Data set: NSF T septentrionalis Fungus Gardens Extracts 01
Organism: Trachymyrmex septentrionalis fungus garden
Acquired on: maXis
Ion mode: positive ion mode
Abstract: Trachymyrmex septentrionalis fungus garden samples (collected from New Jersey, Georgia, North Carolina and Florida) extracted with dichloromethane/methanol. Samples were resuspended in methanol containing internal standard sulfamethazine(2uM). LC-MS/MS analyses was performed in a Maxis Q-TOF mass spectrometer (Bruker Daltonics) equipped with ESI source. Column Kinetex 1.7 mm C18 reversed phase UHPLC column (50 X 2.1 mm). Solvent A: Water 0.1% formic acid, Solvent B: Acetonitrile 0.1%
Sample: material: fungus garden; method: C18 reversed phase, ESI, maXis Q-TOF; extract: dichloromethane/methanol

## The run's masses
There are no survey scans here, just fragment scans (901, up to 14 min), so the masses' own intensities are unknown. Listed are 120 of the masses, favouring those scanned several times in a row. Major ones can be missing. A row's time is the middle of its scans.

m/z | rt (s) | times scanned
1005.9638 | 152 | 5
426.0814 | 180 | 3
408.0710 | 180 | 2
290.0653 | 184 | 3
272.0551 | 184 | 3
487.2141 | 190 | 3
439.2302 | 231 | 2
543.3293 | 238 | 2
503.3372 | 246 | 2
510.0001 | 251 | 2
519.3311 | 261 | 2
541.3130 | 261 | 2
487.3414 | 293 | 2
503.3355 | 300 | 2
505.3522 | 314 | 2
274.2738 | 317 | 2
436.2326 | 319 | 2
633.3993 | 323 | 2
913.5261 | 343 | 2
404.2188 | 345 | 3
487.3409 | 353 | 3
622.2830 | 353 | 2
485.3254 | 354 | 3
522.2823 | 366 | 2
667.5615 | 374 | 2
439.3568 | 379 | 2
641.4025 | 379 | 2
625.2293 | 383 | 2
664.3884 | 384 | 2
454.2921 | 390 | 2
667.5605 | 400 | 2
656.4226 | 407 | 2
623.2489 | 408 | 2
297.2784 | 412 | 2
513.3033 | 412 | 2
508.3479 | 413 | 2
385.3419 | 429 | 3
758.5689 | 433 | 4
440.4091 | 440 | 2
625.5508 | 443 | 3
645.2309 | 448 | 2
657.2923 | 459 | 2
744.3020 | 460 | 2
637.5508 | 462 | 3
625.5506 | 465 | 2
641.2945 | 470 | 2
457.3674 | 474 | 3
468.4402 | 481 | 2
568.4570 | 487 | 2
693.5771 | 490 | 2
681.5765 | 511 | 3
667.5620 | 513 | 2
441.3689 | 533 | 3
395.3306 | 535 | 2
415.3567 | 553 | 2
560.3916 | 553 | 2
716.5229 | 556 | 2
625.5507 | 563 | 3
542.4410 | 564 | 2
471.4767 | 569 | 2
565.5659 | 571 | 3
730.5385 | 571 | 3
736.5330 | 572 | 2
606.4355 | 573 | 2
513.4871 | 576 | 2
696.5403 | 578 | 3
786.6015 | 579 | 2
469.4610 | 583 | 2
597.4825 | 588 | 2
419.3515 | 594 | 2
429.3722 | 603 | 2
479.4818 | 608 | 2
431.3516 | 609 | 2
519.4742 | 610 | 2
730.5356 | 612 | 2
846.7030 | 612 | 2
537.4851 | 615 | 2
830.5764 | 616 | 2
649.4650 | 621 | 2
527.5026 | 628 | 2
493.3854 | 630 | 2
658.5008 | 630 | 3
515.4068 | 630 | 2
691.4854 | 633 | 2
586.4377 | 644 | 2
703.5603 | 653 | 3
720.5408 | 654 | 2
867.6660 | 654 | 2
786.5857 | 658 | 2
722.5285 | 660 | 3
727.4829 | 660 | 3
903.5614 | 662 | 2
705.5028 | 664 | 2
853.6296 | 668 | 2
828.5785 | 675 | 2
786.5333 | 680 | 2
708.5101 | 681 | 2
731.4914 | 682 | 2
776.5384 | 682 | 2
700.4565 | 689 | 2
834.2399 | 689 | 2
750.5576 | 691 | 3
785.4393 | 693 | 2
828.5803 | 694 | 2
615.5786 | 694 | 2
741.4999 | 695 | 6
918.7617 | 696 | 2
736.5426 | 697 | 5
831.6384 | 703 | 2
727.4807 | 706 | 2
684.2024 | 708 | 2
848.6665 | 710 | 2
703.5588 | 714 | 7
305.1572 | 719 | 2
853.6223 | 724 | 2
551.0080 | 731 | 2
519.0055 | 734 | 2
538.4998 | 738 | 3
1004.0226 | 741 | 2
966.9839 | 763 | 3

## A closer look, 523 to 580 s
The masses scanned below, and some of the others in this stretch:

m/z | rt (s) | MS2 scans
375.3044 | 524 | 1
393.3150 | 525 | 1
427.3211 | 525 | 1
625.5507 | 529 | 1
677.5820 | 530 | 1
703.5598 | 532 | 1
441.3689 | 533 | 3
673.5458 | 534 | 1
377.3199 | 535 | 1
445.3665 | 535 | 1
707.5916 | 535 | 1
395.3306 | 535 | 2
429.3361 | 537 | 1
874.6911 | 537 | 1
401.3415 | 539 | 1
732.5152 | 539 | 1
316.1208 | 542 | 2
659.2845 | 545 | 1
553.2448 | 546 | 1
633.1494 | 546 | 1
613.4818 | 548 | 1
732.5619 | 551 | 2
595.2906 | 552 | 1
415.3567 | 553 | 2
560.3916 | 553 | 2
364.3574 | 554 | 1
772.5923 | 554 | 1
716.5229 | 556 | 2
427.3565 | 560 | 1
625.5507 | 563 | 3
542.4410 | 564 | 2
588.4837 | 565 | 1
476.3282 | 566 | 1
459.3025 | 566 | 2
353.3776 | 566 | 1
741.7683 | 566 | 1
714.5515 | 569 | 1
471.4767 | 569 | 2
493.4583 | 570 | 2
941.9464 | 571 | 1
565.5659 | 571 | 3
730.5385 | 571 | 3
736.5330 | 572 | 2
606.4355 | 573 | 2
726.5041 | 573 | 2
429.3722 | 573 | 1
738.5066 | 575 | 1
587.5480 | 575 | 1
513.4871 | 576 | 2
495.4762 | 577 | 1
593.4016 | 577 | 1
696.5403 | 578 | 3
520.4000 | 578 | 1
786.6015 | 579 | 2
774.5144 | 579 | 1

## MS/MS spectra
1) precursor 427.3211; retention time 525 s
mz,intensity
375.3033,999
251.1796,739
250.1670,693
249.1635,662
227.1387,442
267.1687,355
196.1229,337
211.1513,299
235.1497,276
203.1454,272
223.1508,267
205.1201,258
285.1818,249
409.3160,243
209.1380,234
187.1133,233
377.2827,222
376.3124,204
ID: Ion formula probably C28H43O3+. Much of the strong signal is not assigned to this ion.

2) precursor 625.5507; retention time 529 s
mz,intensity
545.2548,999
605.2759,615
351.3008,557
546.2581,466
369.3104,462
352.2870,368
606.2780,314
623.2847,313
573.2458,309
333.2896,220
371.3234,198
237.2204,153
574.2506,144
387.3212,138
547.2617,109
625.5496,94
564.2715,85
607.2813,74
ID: Ion formula C37H73N2O5+; adduct and structure open. Much of the strong signal is not assigned to this ion.

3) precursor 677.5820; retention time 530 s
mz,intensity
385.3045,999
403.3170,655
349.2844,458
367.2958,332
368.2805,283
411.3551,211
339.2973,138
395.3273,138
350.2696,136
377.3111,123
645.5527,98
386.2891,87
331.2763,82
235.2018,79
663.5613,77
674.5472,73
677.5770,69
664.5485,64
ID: Tentatively CCCCCC=CCC=CCCCCCCCCCC(=O)OC(CCCCCCCC)CCCCCCC(=O)NC(CCCN)C(=O)O or a related isomer (C41H76N2O5, [M+H]+). This scan alone may not settle the call. Confidence 0.51.
Possible structures for C41H76N2O5 [M+H]+ (probability): CCCCCC=CCC=CCCCCCCCCCC(=O)OC(CCCCCCCC)CCCCCCC(=O)NC(CCCN)C(=O)O, p=22%; CCCCCC=CCC=CCCCCCCCCCC(=O)OC(CCCCCCC)CCCCCCCC(=O)NC(CCCN)C(=O)O (in silico), p=3%; none of these, p=75%
Annotated peaks: m/z 677.5770 C41H77N2O5+ (precursor); m/z 403.3170 C21H43N2O5+; m/z 395.3273 C23H43N2O3+; m/z 386.2891 C21H40NO5+; m/z 385.3045 C21H41N2O4+; m/z 368.2805 C21H38NO4+; m/z 367.2958 C21H39N2O3+; m/z 350.2696 C21H36NO3+; m/z 349.2844 C21H37N2O2+; m/z 235.2018 C11H27N2O3+

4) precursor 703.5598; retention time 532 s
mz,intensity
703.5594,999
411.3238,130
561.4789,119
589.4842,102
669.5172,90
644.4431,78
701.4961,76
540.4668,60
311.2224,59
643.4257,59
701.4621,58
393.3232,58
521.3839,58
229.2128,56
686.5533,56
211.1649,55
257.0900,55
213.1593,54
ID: Ion formula probably C40H76N2NaO6+. Another ion of the same compound would help confirm this. Confidence 0.77.
Annotated peaks: m/z 703.5594 C40H76N2NaO6+ (precursor); m/z 686.5533 C40H75N2NaO5+•; m/z 589.4842 C37H65O5+; m/z 561.4789 C38H61N2O+; m/z 521.3839 C31H53O6+; m/z 411.3238 C26H44NaO2+; m/z 393.3232 C24H43NO3+•; m/z 311.2224 C18H31O4+; m/z 213.1593 C11H21N2O2+

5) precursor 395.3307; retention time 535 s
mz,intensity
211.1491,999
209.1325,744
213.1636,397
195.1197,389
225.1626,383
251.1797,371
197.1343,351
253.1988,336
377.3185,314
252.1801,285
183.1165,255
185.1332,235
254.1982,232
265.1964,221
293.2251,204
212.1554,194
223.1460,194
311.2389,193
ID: Ion formula probably C28H43O+.

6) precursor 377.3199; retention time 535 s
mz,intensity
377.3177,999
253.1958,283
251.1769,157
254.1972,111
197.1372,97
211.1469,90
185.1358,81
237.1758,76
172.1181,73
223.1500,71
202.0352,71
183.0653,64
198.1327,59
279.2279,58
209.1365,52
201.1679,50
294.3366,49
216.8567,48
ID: Ion formula probably C28H41+.

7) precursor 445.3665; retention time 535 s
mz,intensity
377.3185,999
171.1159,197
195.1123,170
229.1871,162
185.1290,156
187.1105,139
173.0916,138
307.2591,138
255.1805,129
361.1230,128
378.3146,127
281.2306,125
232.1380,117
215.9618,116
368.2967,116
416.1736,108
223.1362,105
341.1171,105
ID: Ion formula C29H49O3+; adduct and structure open. Much of the strong signal is not assigned to this ion.

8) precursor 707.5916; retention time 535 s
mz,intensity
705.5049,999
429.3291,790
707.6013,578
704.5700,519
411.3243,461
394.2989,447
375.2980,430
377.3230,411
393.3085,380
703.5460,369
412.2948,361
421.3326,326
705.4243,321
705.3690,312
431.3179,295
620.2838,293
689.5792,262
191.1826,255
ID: Losses from the precursor: H2O to 689.5792.

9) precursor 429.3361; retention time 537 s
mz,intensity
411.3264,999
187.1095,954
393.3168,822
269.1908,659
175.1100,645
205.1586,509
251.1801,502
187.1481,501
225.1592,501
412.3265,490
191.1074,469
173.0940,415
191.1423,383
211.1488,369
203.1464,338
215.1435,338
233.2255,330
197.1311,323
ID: Ion formula C28H45O3+; adduct and structure open.

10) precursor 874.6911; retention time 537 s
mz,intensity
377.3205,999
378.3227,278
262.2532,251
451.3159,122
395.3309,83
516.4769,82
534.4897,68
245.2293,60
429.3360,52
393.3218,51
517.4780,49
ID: Ion formula probably C56H92NO6+. This scan alone may not settle the call. Confidence 0.82.
Annotated peaks: m/z 534.4897 C34H64NO3+; m/z 517.4780 C38H61+; m/z 516.4769 C34H62NO2+; m/z 429.3360 C28H45O3+; m/z 395.3309 C28H43O+; m/z 393.3218 C21H45O6+; m/z 377.3205 C28H41+; m/z 262.2532 C18H32N+

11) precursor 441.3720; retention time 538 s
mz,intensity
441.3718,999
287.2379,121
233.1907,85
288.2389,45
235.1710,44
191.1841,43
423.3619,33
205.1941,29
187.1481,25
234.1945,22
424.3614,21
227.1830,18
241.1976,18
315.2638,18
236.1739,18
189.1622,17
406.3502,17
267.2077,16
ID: Ion formula C30H49O2+; adduct and structure open. This scan alone may not settle the call.

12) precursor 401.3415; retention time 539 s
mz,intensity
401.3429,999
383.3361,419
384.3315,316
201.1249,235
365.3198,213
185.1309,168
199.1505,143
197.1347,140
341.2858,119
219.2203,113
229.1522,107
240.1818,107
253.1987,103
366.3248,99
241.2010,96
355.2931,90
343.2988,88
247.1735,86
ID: Ion formula probably C27H45O2+.

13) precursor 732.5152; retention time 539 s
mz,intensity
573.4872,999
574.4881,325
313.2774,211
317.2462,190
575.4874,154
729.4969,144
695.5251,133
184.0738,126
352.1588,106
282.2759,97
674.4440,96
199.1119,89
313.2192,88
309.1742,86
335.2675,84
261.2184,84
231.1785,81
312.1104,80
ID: Ion formula probably C39H75NO9P+. Confidence 0.85. Class: Glycerophospholipids.
Annotated peaks: m/z 573.4872 C37H65O4+; m/z 317.2462 C21H33O2+; m/z 313.2774 C22H35N+•; m/z 199.1119 C14H15O+; m/z 184.0738 C5H15NO4P+

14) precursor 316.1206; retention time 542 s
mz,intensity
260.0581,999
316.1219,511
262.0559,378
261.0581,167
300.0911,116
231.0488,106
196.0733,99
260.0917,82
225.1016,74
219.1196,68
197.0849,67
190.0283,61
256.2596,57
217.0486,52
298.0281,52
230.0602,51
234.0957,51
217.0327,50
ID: Likely Bumetrizole, Cc1cc(-n2nc3ccc(Cl)cc3n2)c(O)c(C(C)(C)C)c1 (C17H18ClN3O, [M+H]+). Confidence 0.81. Class: Azoles. This scan alone may not settle the call.
Possible structures for C17H18ClN3O [M+H]+ (probability): Bumetrizole, Cc1cc(-n2nc3ccc(Cl)cc3n2)c(O)c(C(C)(C)C)c1, p=81%; none of these, p=19%
Annotated peaks: m/z 316.1219 C17H19ClN3O+ (precursor); m/z 260.0581 C13H11ClN3O+ (piece *c1cc(C)cc(-n2nc3ccc(Cl)cc3n2)c1O); m/z 225.1016 C14H13N2O+ (loss of C3H6ClN)

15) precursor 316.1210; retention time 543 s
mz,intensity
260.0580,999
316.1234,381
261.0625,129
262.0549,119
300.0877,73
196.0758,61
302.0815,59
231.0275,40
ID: [M+H]+ of C17H18ClN3O; best candidate, uncertain: Bumetrizole, Cc1cc(-n2nc3ccc(Cl)cc3n2)c(O)c(C(C)(C)C)c1. This scan alone may not settle the call. Confidence 0.58.
Possible structures for C17H18ClN3O [M+H]+ (probability): Bumetrizole, Cc1cc(-n2nc3ccc(Cl)cc3n2)c(O)c(C(C)(C)C)c1, p=58%; none of these, p=42%
Annotated peaks: m/z 316.1234 C17H19ClN3O+ (precursor); m/z 260.0580 C13H11ClN3O+ (loss of C4H8); m/z 196.0758 C13H10NO+

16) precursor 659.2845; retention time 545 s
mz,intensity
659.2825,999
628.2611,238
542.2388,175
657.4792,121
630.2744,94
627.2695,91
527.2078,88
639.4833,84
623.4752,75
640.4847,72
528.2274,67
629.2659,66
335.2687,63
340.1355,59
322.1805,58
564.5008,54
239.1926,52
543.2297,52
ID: Ion formula probably C37H40N4NaO6+. This scan alone may not settle the call.

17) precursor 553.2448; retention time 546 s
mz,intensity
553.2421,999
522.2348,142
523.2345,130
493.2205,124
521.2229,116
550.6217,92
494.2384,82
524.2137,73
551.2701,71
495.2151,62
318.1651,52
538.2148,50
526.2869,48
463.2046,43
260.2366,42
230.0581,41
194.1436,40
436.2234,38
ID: Losses from the precursor: CH2O to 523.2345.

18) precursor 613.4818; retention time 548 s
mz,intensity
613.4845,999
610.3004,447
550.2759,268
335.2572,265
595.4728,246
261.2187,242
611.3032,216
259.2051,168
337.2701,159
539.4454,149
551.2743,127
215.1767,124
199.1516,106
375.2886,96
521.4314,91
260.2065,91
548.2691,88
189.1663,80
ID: Ion formula probably C39H65O5+.

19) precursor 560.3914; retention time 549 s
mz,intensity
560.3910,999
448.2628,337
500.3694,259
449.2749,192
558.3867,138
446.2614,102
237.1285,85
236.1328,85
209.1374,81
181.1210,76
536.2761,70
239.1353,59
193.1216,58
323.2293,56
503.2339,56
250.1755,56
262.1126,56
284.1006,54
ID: Ion formula C31H55NNaO6+; adduct and structure open. This scan alone may not settle the call.

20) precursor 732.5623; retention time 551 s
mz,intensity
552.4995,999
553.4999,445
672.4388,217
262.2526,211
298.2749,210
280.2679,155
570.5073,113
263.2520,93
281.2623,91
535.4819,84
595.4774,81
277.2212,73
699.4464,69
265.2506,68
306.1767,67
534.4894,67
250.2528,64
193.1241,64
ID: Likely formula C40H77NO10 ([M+H]+, ion C40H78NO10+). Confidence 0.89.
Annotated peaks: m/z 595.4774 C32H67O9+; m/z 570.5073 C34H68NO5+; m/z 552.4995 C34H66NO4+; m/z 534.4894 C34H64NO3+; m/z 298.2749 C18H36NO2+; m/z 262.2526 C18H32N+; m/z 250.2528 C17H32N+

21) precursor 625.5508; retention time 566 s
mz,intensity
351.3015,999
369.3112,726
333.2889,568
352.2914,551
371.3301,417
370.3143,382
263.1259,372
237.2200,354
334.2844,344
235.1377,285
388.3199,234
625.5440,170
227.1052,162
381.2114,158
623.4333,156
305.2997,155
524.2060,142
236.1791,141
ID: Ion formula probably C37H73N2O5+.

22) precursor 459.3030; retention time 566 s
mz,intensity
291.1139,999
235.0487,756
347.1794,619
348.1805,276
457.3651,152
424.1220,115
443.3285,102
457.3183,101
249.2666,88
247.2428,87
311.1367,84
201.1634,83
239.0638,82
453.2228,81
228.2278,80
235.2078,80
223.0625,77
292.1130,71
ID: Ion formula probably C28H44O3P+. This scan alone may not settle the call.

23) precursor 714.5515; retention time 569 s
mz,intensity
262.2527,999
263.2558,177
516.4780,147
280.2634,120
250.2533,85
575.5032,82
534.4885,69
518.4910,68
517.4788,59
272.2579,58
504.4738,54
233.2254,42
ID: Tentatively the lipid HexCer 34:2;O3 (C40H75NO9, [M+H]+). Confidence 0.53.
Annotated peaks: m/z 575.5032 C37H67O4+; m/z 534.4885 C34H64NO3+; m/z 518.4910 C34H64NO2+; m/z 516.4780 C34H62NO2+; m/z 280.2634 C18H34NO+; m/z 272.2579 C16H34NO2+; m/z 262.2527 C18H32N+; m/z 250.2533 C17H32N+; m/z 233.2254 C17H29+

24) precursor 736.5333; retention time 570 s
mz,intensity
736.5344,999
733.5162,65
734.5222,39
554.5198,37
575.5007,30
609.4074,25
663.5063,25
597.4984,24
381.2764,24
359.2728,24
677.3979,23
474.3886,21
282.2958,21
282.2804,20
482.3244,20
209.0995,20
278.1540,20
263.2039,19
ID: Elutes with scan 23, and together they fit one molecule, C40H75NO9, as [M+H]+ there and [M+Na]+ here. The ion is then C40H75NNaO9+.

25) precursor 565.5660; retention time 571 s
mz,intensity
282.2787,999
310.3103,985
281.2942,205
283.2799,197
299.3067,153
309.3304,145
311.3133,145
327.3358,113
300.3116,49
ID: [M+H]+ of C36H72N2O2; probably N-[2-(hexadecanoylamino)ethyl]octadecanamide, CCCCCCCCCCCCCCCCCC(=O)NCCNC(=O)CCCCCCCCCCCCCCC or a near isomer. Confidence 0.73.
Annotated peaks: m/z 327.3358 C20H43N2O+; m/z 310.3103 C20H40NO+; m/z 299.3067 C18H39N2O+; m/z 282.2787 C18H36NO+; m/z 281.2942 C18H37N2+

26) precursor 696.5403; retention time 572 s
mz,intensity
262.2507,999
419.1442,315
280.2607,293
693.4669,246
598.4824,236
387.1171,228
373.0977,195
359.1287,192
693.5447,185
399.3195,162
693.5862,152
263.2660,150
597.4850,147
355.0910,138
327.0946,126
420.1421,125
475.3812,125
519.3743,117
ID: Ion formula probably C40H74NO8+.

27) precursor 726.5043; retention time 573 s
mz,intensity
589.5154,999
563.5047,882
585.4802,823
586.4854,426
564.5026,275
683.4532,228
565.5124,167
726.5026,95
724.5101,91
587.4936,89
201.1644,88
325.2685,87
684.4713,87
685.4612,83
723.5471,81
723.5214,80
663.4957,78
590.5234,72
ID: Ion formula probably C40H73NO8P+. Confidence 0.57.
Annotated peaks: m/z 726.5026 C40H73NO8P+ (precursor); m/z 683.4532 C37H66NO8P+•; m/z 563.5047 C36H67O4+; m/z 201.1644 C15H21+

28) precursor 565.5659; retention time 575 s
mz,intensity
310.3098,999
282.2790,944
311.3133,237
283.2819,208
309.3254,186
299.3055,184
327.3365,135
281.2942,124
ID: [M+H]+ of C36H72N2O2; probably N-[2-(hexadecanoylamino)ethyl]octadecanamide, CCCCCCCCCCCCCCCCCC(=O)NCCNC(=O)CCCCCCCCCCCCCCC or a near isomer. Confidence 0.73. Class: Fatty Acyls.
Annotated peaks: m/z 327.3365 C20H43N2O+; m/z 310.3098 C20H40NO+; m/z 309.3254 C20H41N2+; m/z 299.3055 C18H39N2O+; m/z 282.2790 C18H36NO+; m/z 281.2942 C18H37N2+

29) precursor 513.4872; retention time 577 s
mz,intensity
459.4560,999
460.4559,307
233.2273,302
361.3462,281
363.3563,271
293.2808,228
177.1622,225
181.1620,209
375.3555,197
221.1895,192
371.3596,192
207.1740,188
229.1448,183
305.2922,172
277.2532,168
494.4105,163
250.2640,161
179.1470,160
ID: Ion formula C32H65O4+; adduct and structure open.

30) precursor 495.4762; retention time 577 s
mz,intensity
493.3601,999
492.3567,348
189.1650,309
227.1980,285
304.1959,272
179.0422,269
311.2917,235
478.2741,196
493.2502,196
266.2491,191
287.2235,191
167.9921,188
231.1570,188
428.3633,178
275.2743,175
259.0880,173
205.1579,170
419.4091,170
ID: Ion formula C32H63O3+; adduct and structure open. Another ion of the same compound would help confirm this. Much of the strong signal is not assigned to this ion.

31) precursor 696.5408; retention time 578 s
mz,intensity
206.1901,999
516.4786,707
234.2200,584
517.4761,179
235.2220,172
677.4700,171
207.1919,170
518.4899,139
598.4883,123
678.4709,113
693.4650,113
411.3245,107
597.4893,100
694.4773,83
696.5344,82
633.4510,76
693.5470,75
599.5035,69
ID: Likely the lipid HexCer 34:3;O2 (C40H73NO8, [M+H]+). Confidence 0.74.
Annotated peaks: m/z 696.5344 C40H74NO8+ (precursor); m/z 599.5035 C39H67O4+; m/z 597.4893 C39H65O4+; m/z 517.4761 C38H61+; m/z 516.4786 C34H62NO2+; m/z 206.1901 C14H24N+

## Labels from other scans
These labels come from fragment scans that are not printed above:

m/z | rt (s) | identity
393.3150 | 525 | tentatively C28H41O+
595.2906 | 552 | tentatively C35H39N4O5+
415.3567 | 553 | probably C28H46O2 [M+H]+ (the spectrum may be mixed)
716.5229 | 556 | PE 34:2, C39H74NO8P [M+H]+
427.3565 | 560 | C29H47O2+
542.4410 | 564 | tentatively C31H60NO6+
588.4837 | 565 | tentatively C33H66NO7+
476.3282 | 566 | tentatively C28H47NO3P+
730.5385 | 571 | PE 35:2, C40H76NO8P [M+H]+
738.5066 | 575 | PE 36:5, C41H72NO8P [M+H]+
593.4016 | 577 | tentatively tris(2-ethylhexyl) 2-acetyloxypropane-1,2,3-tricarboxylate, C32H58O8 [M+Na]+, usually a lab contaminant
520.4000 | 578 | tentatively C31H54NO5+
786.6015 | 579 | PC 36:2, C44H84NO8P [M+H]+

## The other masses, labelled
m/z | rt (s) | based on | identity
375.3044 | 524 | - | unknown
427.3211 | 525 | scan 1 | tentatively C28H43O3+ (the spectrum may be mixed)
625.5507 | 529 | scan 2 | probably C37H73N2O5+ (the spectrum may be mixed)
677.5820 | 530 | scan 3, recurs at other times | tentatively CCCCCC=CCC=CCCCCCCCCCC(=O)OC(CCCCCCCC)CCCCCCC(=O)NC(CCCN)C(=O)O or an isomer, C41H76N2O5 [M+H]+ (perhaps background, or a peak's tail)
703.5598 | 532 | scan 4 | tentatively C40H76N2NaO6+
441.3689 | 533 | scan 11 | probably C30H49O2+
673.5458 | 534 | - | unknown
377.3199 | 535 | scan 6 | tentatively C28H41+
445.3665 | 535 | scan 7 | probably C29H49O3+ (the spectrum may be mixed)
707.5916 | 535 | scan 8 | unknown
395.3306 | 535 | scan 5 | tentatively C28H43O+
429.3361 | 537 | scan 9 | probably C28H45O3+
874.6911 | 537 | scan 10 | tentatively C56H92NO6+
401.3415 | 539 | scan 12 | tentatively C27H45O2+
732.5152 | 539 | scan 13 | tentatively C39H75NO9P+
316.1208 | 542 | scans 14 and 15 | likely Bumetrizole, C17H18ClN3O [M+H]+, usually a lab contaminant
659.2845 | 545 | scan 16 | tentatively C37H40N4NaO6+
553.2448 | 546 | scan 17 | unknown
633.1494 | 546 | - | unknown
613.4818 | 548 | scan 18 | tentatively C39H65O5+
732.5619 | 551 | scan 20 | probably C40H77NO10 [M+H]+
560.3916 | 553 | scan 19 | probably C31H55NNaO6+
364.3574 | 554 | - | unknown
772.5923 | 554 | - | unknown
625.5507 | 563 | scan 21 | tentatively C37H73N2O5+
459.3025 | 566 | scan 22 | tentatively C28H44O3P+
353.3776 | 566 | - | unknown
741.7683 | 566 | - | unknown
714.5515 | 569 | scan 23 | tentatively HexCer 34:2;O3, C40H75NO9 [M+H]+
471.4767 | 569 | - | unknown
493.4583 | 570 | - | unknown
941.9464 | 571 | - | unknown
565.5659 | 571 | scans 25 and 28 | likely N-[2-(hexadecanoylamino)ethyl]octadecanamide or an isomer, C36H72N2O2 [M+H]+, usually a lab contaminant
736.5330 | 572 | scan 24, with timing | probably [M+Na]+ of the molecule that gives 714.5515 (tentatively HexCer 34:2;O3)
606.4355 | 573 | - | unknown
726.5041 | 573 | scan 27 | tentatively C40H73NO8P+
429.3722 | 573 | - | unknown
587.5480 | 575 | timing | probably [M+Na]+ of the molecule that gives 565.5659 (likely N-[2-(hexadecanoylamino)ethyl]octadecanamide or an isomer), usually a lab contaminant
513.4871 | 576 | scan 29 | probably C32H65O4+
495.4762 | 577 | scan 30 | probably C32H63O3+ (the spectrum may be mixed)
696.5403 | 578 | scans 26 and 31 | likely HexCer 34:3;O2, C40H73NO8 [M+H]+
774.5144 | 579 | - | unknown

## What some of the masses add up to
- At 569 s, 2 masses probably come from one molecule, tentatively HexCer 34:2;O3 (C40H75NO9): 714.5515 [M+H]+ and 736.5330 [M+Na]+.
- At 571 s, 2 masses probably come from one molecule, likely N-[2-(hexadecanoylamino)ethyl]octadecanamide or an isomer (C36H72N2O2), usually a lab contaminant: 565.5659 [M+H]+ and 587.5480 [M+Na]+.